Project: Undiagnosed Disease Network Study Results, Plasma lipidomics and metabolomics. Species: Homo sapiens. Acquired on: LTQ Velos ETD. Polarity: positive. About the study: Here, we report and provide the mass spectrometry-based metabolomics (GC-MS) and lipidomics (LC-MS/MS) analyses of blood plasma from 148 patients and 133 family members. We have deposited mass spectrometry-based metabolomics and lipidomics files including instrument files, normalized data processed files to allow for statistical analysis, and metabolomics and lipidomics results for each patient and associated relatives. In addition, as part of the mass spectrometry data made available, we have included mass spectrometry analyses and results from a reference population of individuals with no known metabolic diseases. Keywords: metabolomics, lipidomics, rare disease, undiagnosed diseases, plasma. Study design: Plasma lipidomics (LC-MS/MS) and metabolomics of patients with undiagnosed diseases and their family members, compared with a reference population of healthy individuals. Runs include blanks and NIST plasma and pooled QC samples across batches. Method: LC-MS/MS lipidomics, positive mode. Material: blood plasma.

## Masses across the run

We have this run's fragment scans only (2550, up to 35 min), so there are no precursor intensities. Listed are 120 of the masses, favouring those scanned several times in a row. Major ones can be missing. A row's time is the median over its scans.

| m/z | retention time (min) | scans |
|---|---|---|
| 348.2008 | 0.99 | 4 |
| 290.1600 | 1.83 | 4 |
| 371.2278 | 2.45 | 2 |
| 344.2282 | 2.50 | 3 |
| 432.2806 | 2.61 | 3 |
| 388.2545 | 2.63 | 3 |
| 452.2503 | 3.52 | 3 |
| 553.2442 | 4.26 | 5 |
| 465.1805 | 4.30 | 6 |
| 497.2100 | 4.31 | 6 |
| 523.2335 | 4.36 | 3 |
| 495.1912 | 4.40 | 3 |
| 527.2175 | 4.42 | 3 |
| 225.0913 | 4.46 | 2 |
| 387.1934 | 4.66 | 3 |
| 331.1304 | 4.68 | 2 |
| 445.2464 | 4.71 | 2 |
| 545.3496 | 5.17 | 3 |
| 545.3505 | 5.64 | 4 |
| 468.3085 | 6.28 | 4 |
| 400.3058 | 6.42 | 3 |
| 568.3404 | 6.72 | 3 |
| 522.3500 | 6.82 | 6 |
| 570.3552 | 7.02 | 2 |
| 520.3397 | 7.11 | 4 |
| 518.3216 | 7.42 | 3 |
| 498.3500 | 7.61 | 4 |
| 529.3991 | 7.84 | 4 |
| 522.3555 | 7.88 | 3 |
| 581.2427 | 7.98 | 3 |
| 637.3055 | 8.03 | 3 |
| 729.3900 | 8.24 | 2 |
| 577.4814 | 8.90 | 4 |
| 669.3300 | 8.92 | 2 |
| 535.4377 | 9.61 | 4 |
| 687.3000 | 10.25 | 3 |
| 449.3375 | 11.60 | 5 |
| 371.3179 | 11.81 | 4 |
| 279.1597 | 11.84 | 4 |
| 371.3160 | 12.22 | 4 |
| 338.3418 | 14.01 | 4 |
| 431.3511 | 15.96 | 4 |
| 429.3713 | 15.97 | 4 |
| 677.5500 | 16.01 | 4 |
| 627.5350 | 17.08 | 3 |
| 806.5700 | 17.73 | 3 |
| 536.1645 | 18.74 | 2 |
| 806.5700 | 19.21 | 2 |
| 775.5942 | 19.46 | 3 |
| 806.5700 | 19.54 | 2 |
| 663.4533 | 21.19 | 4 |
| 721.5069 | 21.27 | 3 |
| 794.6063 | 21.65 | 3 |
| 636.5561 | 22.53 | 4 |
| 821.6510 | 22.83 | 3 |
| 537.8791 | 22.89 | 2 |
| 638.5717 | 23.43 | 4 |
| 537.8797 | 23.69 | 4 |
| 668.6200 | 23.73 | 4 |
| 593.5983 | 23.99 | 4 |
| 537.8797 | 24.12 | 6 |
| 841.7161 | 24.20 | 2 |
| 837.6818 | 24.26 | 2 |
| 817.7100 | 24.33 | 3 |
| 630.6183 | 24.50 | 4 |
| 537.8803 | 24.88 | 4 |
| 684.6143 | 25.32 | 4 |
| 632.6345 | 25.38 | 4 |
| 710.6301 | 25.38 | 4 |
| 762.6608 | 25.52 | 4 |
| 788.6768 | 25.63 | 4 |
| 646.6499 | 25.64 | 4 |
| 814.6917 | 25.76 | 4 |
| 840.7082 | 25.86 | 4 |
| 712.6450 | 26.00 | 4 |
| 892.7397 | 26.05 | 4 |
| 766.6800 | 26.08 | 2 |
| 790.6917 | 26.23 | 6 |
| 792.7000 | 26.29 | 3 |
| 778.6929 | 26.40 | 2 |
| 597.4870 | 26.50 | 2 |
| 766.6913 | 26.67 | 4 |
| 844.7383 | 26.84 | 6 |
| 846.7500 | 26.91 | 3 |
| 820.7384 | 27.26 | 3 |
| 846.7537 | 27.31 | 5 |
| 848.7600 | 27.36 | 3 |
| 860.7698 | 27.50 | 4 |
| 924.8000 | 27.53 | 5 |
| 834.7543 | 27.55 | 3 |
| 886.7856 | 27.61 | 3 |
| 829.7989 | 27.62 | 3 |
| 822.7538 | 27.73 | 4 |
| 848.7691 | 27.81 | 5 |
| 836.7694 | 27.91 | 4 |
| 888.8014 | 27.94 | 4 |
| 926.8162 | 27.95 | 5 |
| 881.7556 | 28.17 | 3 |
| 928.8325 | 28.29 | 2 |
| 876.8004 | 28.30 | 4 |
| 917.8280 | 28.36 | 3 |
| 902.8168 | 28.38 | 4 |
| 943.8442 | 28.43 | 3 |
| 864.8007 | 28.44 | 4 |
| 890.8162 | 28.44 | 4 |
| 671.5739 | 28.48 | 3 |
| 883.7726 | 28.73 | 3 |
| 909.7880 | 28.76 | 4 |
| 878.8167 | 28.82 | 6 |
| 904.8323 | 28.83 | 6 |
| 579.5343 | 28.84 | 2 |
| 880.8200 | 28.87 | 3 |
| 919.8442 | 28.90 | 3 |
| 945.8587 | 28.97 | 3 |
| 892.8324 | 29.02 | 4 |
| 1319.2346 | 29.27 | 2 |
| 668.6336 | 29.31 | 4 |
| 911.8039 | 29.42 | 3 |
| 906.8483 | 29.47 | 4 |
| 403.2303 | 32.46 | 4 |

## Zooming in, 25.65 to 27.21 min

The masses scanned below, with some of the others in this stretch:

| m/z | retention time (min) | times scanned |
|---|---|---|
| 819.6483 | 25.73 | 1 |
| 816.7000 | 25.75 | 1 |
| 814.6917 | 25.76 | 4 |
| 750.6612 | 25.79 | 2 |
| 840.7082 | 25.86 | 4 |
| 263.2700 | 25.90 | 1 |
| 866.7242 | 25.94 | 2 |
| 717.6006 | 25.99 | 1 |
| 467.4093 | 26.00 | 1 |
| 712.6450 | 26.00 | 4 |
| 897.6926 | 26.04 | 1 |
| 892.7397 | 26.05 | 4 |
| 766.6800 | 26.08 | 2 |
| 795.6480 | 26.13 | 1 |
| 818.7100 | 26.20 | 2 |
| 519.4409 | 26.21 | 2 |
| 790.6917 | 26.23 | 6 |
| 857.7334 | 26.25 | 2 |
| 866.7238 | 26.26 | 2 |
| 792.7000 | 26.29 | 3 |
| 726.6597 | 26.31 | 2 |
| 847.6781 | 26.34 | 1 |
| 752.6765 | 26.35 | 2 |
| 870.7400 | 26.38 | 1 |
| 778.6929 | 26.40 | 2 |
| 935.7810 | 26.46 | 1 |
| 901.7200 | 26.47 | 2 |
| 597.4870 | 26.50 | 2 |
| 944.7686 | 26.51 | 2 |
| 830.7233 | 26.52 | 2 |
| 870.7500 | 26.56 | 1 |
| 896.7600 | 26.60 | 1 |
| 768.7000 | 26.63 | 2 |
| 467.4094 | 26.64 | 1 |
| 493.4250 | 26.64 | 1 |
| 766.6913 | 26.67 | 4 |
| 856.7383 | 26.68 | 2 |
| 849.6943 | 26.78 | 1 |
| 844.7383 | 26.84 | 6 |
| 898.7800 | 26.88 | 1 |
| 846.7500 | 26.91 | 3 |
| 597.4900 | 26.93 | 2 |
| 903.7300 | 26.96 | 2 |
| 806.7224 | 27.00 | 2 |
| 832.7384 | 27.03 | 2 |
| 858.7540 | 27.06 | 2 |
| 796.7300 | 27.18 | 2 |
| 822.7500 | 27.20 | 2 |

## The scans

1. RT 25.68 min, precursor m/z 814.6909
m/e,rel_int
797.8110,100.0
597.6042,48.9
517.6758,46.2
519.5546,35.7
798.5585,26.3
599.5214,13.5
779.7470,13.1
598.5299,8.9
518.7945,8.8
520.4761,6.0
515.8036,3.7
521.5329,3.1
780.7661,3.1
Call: Best ion formula, uncertain: C51H92NO6+.

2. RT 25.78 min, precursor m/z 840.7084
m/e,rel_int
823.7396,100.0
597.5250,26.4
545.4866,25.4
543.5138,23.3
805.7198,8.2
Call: Best ion formula, uncertain: C53H94NO6+. Some main peaks are unassigned, so the spectrum may be mixed.

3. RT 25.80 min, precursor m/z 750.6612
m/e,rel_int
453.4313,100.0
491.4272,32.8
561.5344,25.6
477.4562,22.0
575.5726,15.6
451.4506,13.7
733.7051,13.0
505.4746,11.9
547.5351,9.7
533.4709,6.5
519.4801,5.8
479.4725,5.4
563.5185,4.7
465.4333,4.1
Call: Composition C46H88NO6+; not identified further. This scan alone may not settle the call. (p = 0.97).
Annotated peaks:
m/z 519.4801 C34H63O3+
m/z 453.4313 C29H57O3+
m/z 451.4506 C30H59O2+

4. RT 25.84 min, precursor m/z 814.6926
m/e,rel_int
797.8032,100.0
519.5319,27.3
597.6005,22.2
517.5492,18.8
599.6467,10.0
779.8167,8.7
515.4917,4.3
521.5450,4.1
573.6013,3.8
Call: Composition C51H92NO6+; not identified further. This scan alone may not settle the call. Some main peaks are unassigned, so the spectrum may be mixed.

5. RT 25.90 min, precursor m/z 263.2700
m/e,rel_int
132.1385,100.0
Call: Best ion formula, uncertain: C14H35N2O2+. (p = 0.74).
Annotated peaks:
m/z 132.1385 C7H18NO+

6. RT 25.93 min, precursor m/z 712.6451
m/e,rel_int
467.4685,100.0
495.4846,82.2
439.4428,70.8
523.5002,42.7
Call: Composition C43H86NO6+; not identified further. This scan alone may not settle the call.

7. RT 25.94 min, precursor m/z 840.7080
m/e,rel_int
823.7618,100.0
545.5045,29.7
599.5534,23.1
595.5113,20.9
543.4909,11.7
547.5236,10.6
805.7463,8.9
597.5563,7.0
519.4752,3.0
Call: Composition C53H94NO6+; not identified further. This scan alone may not settle the call. Some main peaks are unassigned, so the spectrum may be mixed.

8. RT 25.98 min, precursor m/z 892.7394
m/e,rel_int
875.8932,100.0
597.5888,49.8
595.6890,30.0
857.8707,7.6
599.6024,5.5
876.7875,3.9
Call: Best ion formula, uncertain: C57H98NO6+. This scan alone may not settle the call. Some main peaks are unassigned, so the spectrum may be mixed.

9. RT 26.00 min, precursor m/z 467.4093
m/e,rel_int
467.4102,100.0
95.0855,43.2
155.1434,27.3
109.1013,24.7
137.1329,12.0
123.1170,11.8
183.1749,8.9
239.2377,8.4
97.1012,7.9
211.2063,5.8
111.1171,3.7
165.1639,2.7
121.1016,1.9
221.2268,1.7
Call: Best ion formula, uncertain: C29H55O4+. (p = 0.66).
Annotated peaks:
m/z 467.4102 C29H55O4+ (precursor)
m/z 239.2377 C16H31O+
m/z 221.2268 C16H29+
m/z 211.2063 C14H27O+
m/z 183.1749 C12H23O+
m/z 165.1639 C12H21+
m/z 155.1434 C10H19O+
m/z 137.1329 C10H17+
m/z 123.1170 C9H15+
m/z 121.1016 C9H13+
m/z 111.1171 C8H15+
m/z 109.1013 C8H13+
m/z 97.1012 C7H13+
m/z 95.0855 C7H11+

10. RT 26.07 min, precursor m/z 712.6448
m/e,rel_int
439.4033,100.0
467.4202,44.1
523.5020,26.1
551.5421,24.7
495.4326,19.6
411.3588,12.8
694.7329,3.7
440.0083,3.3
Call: Best ion formula, uncertain: C43H86NO6+. (p = 0.64).
Annotated peaks:
m/z 551.5421 C36H71O3+

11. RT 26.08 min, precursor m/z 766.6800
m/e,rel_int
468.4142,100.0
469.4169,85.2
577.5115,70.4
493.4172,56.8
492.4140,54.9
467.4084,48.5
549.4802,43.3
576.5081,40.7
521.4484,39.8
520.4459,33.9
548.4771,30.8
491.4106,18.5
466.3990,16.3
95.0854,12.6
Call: Best ion formula, uncertain: C47H90NO6+. The selected precursor is its M+2 isotope peak.

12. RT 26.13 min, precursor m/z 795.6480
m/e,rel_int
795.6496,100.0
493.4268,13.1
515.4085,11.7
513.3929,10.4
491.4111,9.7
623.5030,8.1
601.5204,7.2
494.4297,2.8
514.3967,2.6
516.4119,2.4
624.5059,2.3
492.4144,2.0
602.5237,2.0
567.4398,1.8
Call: Best ion formula, uncertain: C49H88NaO6+.
Annotated peaks:
m/z 795.6496 C49H88NaO6+ (precursor)
m/z 623.5030 C39H68NaO4+
m/z 601.5204 C39H69O4+
m/z 567.4398 C35H60NaO4+
m/z 493.4268 C31H57O4+
m/z 491.4111 C31H55O4+

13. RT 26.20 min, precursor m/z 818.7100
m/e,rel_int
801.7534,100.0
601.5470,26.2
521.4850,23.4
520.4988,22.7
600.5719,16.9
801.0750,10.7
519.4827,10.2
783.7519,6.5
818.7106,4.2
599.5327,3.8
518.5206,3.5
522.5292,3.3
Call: Best ion formula, uncertain: C51H94NO6+. The selected precursor is its M+2 isotope peak.

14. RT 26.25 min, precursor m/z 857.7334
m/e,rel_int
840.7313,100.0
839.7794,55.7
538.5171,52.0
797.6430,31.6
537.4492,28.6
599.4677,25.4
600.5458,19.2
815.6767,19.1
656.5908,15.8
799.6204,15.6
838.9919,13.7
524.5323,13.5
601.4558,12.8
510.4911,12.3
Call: Best ion formula, uncertain: C53H97N2O6+. This ion alone may not settle the call. (p = 0.75).
Annotated peaks:
m/z 840.7313 C53H96N2O5+•
m/z 601.4558 C36H61N2O5+
m/z 599.4677 C38H63O5+
m/z 538.5171 C34H68NO3+
m/z 537.4492 C33H61O5+
m/z 524.5323 C38H68+•

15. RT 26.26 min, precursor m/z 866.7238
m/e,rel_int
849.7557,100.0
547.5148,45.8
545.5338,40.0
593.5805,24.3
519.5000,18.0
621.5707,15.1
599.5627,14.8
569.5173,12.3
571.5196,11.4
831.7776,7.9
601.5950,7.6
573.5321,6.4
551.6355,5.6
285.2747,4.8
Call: Best ion formula, uncertain: C55H96NO6+.

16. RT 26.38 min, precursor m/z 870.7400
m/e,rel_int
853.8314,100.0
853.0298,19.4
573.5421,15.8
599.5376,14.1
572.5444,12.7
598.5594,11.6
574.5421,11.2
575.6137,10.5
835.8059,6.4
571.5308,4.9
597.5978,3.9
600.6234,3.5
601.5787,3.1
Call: Best ion formula, uncertain: C55H98NO6+. The selected precursor is its M+2 isotope peak.

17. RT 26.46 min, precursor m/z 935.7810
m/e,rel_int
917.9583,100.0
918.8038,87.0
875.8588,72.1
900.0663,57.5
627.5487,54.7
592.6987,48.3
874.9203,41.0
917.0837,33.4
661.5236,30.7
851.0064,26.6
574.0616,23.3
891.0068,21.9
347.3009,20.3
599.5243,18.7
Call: Best ion formula, uncertain: C59H103N2O6+. This ion alone may not settle the call.

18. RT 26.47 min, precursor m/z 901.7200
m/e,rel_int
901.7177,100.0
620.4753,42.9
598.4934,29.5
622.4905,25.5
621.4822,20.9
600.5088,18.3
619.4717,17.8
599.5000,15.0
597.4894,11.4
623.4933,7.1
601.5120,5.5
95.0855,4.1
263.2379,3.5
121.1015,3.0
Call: Low-mass fragments fit 121.1015 C9H13+, 95.0855 C7H11+.

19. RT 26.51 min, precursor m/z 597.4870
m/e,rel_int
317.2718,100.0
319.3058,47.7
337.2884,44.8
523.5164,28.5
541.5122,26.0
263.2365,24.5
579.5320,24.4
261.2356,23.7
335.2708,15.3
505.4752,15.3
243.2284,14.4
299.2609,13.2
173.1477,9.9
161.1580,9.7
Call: Best ion formula, uncertain: C39H65O4+. This scan alone may not settle the call.

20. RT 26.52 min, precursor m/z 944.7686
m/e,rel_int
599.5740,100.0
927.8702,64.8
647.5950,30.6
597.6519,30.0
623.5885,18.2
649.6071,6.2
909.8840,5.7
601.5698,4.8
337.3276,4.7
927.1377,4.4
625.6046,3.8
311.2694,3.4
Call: C61H102NO6+; most likely C61H98O6 as [M+NH4]+. No structure assigned. (p = 0.83).
Annotated peaks:
m/z 647.5950 C42H79O4+
m/z 601.5698 C44H73+
m/z 599.5740 C41H75O2+

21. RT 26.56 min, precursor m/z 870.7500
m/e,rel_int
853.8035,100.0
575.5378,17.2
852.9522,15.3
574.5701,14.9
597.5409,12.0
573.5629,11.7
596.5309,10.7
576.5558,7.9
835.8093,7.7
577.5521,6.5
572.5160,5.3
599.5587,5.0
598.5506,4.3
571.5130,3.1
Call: Best ion formula, uncertain: C55H98NO6+. The selected precursor is its M+2 isotope peak.

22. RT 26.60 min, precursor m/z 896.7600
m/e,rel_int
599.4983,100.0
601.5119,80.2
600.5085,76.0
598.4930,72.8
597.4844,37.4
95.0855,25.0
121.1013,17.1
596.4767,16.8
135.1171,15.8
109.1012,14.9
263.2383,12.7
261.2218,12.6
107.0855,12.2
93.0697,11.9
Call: Best ion formula, uncertain: C57H100NO6+. The selected precursor is its M+2 isotope peak. (p = 0.75)

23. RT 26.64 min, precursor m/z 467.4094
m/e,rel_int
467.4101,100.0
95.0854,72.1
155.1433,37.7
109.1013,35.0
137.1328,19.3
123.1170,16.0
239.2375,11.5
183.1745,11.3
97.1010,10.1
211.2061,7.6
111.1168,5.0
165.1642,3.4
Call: Best ion formula, uncertain: C29H55O4+. (p = 0.66).
Annotated peaks:
m/z 467.4101 C29H55O4+ (precursor)
m/z 239.2375 C16H31O+
m/z 211.2061 C14H27O+
m/z 183.1745 C12H23O+
m/z 165.1642 C12H21+
m/z 155.1433 C10H19O+
m/z 137.1328 C10H17+
m/z 123.1170 C9H15+
m/z 111.1168 C8H15+
m/z 109.1013 C8H13+
m/z 97.1010 C7H13+
m/z 95.0854 C7H11+

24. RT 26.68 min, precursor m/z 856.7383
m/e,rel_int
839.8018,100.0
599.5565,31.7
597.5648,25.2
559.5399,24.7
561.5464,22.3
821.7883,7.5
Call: Best ion formula, uncertain: C54H98NO6+. This scan alone may not settle the call.

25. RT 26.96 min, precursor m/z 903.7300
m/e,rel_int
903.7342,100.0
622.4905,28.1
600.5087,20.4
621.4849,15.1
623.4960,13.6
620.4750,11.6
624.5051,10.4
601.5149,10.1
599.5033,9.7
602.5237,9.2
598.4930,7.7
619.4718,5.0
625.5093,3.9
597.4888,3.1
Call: Unknown.

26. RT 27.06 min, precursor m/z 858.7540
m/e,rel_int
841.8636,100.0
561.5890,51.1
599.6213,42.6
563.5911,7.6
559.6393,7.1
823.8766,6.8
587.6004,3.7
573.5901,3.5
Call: Best ion formula, uncertain: C54H100NO6+. This scan alone may not settle the call. Some main peaks are unassigned, so the spectrum may be mixed.

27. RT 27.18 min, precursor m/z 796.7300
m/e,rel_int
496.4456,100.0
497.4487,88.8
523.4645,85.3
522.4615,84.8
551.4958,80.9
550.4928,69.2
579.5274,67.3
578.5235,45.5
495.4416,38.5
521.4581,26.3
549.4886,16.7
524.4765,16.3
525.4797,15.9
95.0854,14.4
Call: Low-mass fragments fit 95.0854 C7H11+.

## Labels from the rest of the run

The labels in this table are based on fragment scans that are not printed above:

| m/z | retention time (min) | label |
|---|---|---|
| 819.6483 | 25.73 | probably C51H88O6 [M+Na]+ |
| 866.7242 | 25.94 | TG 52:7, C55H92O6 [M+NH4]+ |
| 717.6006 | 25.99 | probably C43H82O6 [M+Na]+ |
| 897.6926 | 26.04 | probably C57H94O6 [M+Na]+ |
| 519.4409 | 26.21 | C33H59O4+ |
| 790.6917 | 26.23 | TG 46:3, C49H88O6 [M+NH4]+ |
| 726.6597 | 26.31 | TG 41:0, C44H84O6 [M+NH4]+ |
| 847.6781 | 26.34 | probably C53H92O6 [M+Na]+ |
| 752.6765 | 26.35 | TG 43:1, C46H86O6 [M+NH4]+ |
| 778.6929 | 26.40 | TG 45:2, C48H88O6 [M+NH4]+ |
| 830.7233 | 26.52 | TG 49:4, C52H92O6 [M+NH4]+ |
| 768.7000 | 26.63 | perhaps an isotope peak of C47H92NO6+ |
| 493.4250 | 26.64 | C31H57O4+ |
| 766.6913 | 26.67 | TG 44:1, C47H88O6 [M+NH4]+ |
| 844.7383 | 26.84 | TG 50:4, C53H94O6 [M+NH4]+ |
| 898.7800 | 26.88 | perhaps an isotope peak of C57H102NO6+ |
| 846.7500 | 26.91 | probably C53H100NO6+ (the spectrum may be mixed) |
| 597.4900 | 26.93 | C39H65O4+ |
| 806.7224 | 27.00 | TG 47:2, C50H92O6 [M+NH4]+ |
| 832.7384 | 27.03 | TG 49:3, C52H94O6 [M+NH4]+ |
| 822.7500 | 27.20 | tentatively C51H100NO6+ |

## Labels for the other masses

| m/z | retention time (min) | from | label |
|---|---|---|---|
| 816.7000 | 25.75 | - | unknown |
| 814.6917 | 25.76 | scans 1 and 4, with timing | probably [M+NH4]+ of the molecule that gives 819.6483 (C51H88O6) |
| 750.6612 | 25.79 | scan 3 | probably C46H88NO6+ |
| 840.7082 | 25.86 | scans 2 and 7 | tentatively C53H94NO6+ (the spectrum may be mixed) |
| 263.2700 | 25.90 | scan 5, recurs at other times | tentatively C14H35N2O2+ (perhaps background, or a peak's tail) |
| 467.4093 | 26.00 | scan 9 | tentatively C29H55O4+ |
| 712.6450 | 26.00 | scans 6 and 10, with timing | probably [M+NH4]+ of the molecule that gives 717.6006 (C43H82O6) |
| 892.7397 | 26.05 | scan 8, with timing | probably [M+NH4]+ of the molecule that gives 897.6926 (C57H94O6) |
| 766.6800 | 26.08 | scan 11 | perhaps an isotope peak of C47H90NO6+ |
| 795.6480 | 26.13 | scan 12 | tentatively C49H88NaO6+ |
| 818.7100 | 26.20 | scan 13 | perhaps an isotope peak of C51H94NO6+ |
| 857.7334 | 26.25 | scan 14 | tentatively C53H97N2O6+ |
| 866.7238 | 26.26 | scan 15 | tentatively C55H96NO6+ |
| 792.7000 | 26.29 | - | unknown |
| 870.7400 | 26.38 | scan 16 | perhaps an isotope peak of C55H98NO6+ |
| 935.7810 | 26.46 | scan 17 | tentatively C59H103N2O6+ |
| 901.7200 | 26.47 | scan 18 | unknown |
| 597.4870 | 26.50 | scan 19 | tentatively C39H65O4+ |
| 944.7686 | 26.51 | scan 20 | probably C61H98O6 [M+NH4]+ |
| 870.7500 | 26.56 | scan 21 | perhaps an isotope peak of C55H98NO6+ |
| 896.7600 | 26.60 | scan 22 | perhaps an isotope peak of C57H100NO6+ |
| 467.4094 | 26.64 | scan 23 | tentatively C29H55O4+ |
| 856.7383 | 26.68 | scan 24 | tentatively C54H98NO6+ |
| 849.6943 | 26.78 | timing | probably [M+Na]+ of the molecule that gives 844.7383 (TG 50:4) |
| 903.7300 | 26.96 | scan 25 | unknown |
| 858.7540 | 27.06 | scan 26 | tentatively C54H100NO6+ (the spectrum may be mixed) |
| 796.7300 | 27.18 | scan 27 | unknown |

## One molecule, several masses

- At 25.73 min, 2 masses probably come from one molecule, C51H88O6: 819.6483 [M+Na]+ and 814.6917 [M+NH4]+.
- At 25.99 min, 2 masses probably come from one molecule, C43H82O6: 717.6006 [M+Na]+ and 712.6450 [M+NH4]+.
- At 26.04 min, 2 masses probably come from one molecule, C57H94O6: 897.6926 [M+Na]+ and 892.7397 [M+NH4]+.
- At 26.84 min, 2 masses probably come from one molecule, TG 50:4 (C53H94O6): 844.7383 [M+NH4]+ and 849.6943 [M+Na]+.